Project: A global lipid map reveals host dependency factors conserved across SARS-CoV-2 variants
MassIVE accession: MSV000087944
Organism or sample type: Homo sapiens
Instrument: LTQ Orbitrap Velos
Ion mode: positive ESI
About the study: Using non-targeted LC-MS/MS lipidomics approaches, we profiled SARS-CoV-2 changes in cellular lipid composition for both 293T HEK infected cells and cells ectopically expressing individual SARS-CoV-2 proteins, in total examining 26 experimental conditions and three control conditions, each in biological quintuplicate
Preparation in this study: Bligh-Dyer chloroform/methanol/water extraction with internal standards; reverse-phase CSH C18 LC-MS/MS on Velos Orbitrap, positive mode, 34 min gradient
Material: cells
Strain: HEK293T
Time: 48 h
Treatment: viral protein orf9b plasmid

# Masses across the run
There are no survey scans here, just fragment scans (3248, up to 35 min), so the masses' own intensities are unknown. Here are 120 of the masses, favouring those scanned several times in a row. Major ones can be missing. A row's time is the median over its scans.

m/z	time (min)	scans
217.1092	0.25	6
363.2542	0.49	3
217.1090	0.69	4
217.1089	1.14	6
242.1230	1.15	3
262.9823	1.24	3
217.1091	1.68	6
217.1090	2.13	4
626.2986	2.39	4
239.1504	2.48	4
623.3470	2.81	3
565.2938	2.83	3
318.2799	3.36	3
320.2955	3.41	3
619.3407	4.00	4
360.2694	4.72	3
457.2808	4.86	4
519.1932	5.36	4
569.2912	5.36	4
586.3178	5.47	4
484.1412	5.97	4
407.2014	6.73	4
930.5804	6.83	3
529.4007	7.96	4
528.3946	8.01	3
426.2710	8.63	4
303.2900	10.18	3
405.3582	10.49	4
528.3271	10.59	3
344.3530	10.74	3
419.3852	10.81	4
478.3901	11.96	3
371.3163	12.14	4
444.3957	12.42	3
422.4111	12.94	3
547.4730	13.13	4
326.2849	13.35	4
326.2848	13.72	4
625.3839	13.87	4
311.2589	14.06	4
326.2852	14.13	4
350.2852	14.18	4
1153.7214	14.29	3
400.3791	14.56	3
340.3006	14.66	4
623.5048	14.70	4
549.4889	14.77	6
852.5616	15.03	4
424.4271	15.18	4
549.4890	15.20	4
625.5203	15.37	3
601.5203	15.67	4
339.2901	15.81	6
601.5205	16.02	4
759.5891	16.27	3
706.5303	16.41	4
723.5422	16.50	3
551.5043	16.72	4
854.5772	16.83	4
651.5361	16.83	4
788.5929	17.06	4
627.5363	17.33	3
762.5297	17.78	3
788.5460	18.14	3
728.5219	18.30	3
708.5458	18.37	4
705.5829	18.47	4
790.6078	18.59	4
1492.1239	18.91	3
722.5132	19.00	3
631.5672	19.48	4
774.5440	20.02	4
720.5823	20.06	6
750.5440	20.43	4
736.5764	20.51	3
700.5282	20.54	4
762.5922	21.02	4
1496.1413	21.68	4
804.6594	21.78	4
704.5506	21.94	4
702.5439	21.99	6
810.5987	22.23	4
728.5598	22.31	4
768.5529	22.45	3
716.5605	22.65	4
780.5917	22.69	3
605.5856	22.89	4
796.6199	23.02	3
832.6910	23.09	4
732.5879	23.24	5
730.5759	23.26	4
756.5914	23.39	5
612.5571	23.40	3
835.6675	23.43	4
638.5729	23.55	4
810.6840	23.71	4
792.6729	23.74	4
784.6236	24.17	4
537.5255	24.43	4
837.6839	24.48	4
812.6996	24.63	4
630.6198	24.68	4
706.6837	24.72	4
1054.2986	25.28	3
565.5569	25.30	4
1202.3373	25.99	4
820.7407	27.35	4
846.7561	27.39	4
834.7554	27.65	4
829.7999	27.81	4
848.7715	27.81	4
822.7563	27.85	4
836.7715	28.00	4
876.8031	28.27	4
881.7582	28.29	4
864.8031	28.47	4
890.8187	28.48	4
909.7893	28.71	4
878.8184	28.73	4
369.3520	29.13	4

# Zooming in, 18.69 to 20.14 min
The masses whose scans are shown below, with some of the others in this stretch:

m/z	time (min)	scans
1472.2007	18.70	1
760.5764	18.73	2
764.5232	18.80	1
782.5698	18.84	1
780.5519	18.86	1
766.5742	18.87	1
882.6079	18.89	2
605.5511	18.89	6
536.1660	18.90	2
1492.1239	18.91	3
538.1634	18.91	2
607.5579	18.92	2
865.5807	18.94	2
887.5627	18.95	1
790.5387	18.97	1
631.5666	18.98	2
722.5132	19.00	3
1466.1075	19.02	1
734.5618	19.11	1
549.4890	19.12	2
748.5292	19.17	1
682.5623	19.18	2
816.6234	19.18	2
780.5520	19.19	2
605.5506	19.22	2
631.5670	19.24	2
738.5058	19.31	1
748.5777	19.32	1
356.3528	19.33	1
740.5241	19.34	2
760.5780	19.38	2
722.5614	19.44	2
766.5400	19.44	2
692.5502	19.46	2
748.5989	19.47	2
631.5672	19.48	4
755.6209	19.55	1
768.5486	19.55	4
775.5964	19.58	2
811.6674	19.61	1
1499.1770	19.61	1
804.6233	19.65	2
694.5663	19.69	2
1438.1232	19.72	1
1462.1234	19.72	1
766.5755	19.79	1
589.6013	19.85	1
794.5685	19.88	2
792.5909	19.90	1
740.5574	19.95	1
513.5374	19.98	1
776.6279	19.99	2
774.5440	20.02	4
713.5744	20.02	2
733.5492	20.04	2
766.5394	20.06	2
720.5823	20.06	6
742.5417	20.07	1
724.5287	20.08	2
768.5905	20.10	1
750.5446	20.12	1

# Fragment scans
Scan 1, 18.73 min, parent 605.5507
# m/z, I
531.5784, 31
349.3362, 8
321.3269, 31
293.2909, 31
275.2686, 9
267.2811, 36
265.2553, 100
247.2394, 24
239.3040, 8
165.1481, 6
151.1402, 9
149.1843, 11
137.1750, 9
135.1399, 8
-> Ion formula probably C39H73O4+. Some main peaks are unassigned, so the spectrum may be mixed.

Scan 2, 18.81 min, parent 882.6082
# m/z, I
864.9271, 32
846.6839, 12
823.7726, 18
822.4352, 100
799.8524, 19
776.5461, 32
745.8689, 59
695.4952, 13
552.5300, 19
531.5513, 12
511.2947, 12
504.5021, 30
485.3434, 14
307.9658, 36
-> Ion formula probably C45H89NO13P+. This ion alone may not settle the call.

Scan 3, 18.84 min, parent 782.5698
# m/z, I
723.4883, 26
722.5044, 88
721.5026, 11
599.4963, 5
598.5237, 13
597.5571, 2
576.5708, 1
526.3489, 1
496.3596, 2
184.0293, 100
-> Ion formula probably C44H81NO8P+.

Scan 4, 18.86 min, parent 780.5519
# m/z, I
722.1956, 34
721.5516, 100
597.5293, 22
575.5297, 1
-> C42H80NNaO8P+; most likely C42H80NO8P as [M+Na]+. No structure assigned. This scan alone may not settle the call. Confidence 0.77.

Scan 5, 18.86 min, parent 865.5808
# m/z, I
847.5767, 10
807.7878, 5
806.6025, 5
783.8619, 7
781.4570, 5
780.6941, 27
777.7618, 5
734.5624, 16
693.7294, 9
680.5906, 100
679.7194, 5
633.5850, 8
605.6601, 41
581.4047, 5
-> A weak lead: PI 36:1, C45H85O13P, [M+H]+. This ion alone may not settle the call. Confidence 0.70.

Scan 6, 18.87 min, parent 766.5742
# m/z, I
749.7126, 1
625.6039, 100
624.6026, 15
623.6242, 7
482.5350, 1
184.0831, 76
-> Ion formula probably C44H81NO7P+. This scan alone may not settle the call.

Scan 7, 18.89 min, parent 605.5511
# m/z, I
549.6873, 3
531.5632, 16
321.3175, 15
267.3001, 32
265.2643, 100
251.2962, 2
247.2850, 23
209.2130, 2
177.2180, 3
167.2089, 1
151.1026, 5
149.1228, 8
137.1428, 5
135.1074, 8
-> Composition C39H73O4+; not identified further. This scan alone may not settle the call. Some main peaks are unassigned, so the spectrum may be mixed.

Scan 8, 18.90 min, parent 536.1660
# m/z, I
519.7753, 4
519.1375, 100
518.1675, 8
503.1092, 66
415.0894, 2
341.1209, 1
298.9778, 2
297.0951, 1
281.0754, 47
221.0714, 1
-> Reads as siloxane background ion. This scan alone may not settle the call. Confidence 0.93.

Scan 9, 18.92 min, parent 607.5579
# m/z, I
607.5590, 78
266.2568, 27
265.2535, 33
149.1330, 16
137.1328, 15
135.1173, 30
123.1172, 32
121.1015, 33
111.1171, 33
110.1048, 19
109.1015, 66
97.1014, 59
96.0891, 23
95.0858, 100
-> Ion formula probably C39H73O4+.

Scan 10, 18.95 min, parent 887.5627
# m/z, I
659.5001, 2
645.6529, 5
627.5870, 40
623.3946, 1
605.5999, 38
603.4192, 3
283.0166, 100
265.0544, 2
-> Appears at about the same time as scan 5, and the two masses fit one molecule, C45H85O13P, as [M+H]+ there and [M+Na]+ here. That would make the ion C45H85NaO13P+.

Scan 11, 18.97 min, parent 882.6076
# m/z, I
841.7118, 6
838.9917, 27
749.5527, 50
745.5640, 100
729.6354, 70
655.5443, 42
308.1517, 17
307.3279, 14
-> Ion formula probably C45H89NO13P+. This ion alone may not settle the call.

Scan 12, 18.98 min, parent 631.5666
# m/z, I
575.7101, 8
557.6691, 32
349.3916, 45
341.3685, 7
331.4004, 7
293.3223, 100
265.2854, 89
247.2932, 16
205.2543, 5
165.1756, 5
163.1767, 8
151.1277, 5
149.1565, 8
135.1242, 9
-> Ion formula probably C41H75O4+. Some main peaks are unassigned, so the spectrum may be mixed.

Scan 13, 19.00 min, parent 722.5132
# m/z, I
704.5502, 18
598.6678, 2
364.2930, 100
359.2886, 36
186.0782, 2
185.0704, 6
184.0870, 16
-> Ion formula probably C41H73NO7P+. This scan alone may not settle the call. Some main peaks are unassigned, so the spectrum may be mixed.

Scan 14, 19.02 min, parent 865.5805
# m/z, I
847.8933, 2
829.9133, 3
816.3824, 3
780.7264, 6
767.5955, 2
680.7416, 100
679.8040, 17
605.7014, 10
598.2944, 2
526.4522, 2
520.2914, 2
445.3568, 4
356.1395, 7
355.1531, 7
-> Ion formula probably C45H86O13P+. This ion alone may not settle the call. Some main peaks are unassigned, so the spectrum may be mixed.

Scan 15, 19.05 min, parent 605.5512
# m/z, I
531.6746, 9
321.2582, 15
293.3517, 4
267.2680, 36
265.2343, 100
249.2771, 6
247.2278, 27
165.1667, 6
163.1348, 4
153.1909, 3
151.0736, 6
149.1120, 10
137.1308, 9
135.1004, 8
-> Ion formula probably C39H73O4+. This scan alone may not settle the call. Some main peaks are unassigned, so the spectrum may be mixed.

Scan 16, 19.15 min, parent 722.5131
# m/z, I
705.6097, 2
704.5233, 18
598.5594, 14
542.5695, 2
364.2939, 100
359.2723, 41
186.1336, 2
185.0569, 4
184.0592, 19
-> Ion formula probably C41H73NO7P+. This scan alone may not settle the call.

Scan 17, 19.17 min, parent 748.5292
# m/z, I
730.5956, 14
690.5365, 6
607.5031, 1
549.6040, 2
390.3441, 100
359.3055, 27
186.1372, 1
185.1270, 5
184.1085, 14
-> Composition C43H75NO7P+; not identified further. This scan alone may not settle the call.

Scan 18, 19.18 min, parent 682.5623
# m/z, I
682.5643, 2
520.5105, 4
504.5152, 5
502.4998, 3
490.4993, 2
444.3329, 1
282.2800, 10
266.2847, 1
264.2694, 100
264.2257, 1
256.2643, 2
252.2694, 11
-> Assigned product ions: 504.5152 C34H66NO+, 282.2800 C18H36NO+, 264.2694 C18H34N+, 252.2694 C17H34N+. Probably HexCer 34:1;O2, C40H77NO8, as [M+H-H2O]+. Confidence 0.81.

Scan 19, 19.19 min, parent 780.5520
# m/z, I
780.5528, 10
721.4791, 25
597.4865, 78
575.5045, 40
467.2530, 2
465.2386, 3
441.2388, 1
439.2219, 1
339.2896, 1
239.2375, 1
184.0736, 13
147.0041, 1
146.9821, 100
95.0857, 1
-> Mass differences fit C3H9N to 721.4791. Fragment formulas: 721.4791 C39H71NaO8P+, 575.5045 C37H67O4+, 146.9821 C2H5NaO4P+. C42H80NNaO8P+; most likely C42H80NO8P as [M+Na]+. No structure assigned. Confidence 0.83.

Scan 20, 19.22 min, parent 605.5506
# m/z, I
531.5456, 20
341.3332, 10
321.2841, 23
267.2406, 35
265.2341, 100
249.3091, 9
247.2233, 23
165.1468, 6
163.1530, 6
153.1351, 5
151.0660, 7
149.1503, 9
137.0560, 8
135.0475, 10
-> Ion formula probably C39H73O4+. This scan alone may not settle the call. Some main peaks are unassigned, so the spectrum may be mixed.

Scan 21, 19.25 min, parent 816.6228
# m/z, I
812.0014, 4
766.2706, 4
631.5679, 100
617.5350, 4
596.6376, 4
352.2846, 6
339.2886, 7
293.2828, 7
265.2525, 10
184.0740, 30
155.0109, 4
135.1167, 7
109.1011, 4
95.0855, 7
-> By mass alone: 135.1167 C10H15+, 95.0855 C7H11+.

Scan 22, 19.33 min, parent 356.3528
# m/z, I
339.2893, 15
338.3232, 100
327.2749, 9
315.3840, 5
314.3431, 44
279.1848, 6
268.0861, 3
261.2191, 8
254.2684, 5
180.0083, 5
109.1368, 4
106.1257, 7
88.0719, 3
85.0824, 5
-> Mass differences fit C2H2O to 314.3431. Composition C22H46NO2+; not identified further. Some main peaks are unassigned, so the spectrum may be mixed.

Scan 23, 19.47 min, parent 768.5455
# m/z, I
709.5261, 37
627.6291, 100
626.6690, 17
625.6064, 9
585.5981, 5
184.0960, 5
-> Composition C43H77NO8P+; not identified further. The selected precursor is its M+2 isotope peak.

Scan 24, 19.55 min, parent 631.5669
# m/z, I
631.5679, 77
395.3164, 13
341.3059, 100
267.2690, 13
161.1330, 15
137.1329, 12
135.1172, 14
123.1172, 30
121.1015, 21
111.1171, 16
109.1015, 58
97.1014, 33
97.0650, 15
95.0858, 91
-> Assigned ions: 341.3059 C21H41O3+, 109.1015 C8H13+, 95.0858 C7H11+. C41H75O4+; most likely C41H76O5 as [M+H-H2O]+. No structure assigned. Confidence 0.91. Class: Glycerolipids.

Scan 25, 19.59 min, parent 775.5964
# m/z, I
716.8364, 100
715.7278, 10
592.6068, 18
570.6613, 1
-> Ion formula probably C42H84N2O8P+. This scan alone may not settle the call. Some main peaks are unassigned, so the spectrum may be mixed.

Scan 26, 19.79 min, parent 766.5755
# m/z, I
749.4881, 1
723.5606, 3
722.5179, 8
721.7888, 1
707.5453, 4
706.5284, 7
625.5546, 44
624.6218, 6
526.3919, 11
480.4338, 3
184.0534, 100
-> Ion formula probably C44H81NO7P+. Confidence 0.71.

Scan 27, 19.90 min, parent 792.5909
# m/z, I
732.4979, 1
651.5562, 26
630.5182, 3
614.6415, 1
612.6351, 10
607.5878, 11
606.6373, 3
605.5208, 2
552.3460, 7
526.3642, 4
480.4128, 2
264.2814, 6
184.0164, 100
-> Ion formula probably C46H83NO7P+. This scan alone may not settle the call. Confidence 0.72.

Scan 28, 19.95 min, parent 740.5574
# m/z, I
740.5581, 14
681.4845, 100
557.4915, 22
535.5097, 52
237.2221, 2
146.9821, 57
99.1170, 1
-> Mass differences fit C3H9N to 681.4845. A weak lead: PC O-32:1, C40H80NO7P, [M+Na]+. Confidence 0.55.

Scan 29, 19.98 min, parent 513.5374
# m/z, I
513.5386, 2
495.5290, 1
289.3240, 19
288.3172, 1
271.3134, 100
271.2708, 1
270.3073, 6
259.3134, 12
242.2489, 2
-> Reads as inorganic or metal-containing ion. This scan alone may not settle the call. Confidence 0.77.

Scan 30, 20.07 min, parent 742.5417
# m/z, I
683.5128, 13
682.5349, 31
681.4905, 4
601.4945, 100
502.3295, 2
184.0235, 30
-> Ion formula probably C41H77NO8P+. This scan alone may not settle the call.

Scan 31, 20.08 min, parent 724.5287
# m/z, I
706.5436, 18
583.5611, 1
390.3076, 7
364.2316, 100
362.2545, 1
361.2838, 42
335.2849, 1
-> Composition C41H75NO7P+; not identified further. This scan alone may not settle the call. Confidence 0.98.

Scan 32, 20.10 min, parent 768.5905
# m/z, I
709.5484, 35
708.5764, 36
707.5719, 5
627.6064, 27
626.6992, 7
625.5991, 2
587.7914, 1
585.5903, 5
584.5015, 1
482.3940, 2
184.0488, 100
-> Ion formula probably C44H83NO7P+. This scan alone may not settle the call.

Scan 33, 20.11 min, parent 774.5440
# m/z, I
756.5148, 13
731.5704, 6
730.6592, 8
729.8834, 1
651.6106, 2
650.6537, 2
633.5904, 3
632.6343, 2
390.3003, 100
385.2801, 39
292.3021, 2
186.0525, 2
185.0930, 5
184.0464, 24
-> Ion formula probably C45H77NO7P+. This scan alone may not settle the call. Confidence 0.80.

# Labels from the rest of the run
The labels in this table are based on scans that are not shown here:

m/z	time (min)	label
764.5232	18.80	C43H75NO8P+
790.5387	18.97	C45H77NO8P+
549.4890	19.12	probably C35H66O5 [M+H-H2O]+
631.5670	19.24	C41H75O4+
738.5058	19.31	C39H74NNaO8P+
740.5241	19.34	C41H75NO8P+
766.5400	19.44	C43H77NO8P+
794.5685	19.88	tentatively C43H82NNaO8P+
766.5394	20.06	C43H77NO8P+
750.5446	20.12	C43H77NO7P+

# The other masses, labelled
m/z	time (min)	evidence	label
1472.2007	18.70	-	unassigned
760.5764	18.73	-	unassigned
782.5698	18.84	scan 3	tentatively C44H81NO8P+
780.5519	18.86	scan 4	probably C42H80NO8P [M+Na]+
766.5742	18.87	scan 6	tentatively C44H81NO7P+
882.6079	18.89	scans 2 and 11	tentatively C45H89NO13P+
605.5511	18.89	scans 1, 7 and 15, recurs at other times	tentatively C39H73O4+ (the spectrum may be mixed) (perhaps background, or a peak's tail)
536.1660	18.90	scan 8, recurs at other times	probably a siloxane background ion (perhaps background, or a peak's tail)
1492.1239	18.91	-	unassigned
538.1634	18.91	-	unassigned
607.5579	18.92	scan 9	perhaps an isotope peak of C39H73O4+
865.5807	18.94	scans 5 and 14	tentatively PI 36:1, C45H85O13P [M+H]+
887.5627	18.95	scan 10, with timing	probably [M+Na]+ of the molecule that gives 865.5807 (tentatively PI 36:1)
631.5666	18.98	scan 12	tentatively C41H75O4+ (the spectrum may be mixed)
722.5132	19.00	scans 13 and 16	tentatively C41H73NO7P+ (the spectrum may be mixed)
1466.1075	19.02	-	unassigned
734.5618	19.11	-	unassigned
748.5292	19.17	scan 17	probably C43H75NO7P+
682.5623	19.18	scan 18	likely HexCer 34:1;O2, C40H77NO8 [M+H-H2O]+
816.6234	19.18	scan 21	unassigned
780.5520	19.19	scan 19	probably C42H80NO8P [M+Na]+
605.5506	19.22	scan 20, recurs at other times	tentatively C39H73O4+ (the spectrum may be mixed) (perhaps background, or a peak's tail)
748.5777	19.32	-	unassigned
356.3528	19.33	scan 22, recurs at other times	probably C22H46NO2+ (the spectrum may be mixed) (perhaps background, or a peak's tail)
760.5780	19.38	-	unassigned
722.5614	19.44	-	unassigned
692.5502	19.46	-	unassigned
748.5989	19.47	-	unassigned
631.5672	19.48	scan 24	probably C41H76O5 [M+H-H2O]+
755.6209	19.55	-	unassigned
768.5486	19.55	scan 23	perhaps an isotope peak of C43H77NO8P+
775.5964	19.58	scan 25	tentatively C42H84N2O8P+ (the spectrum may be mixed)
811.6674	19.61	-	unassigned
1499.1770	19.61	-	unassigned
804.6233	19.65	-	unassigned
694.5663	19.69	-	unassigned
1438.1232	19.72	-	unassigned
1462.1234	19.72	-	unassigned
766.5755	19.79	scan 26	tentatively C44H81NO7P+
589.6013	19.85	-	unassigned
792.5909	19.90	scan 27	tentatively C46H83NO7P+
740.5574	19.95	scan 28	tentatively PC O-32:1, C40H80NO7P [M+Na]+
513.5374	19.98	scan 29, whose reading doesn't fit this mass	unassigned
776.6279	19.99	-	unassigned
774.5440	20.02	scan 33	tentatively C45H77NO7P+
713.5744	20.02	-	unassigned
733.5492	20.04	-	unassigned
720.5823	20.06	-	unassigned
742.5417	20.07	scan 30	tentatively C41H77NO8P+
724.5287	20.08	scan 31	probably C41H75NO7P+
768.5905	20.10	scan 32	tentatively C44H83NO7P+

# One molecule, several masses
- At 18.94 min, 2 masses probably come from one molecule, tentatively PI 36:1 (C45H85O13P): 865.5807 [M+H]+ and 887.5627 [M+Na]+.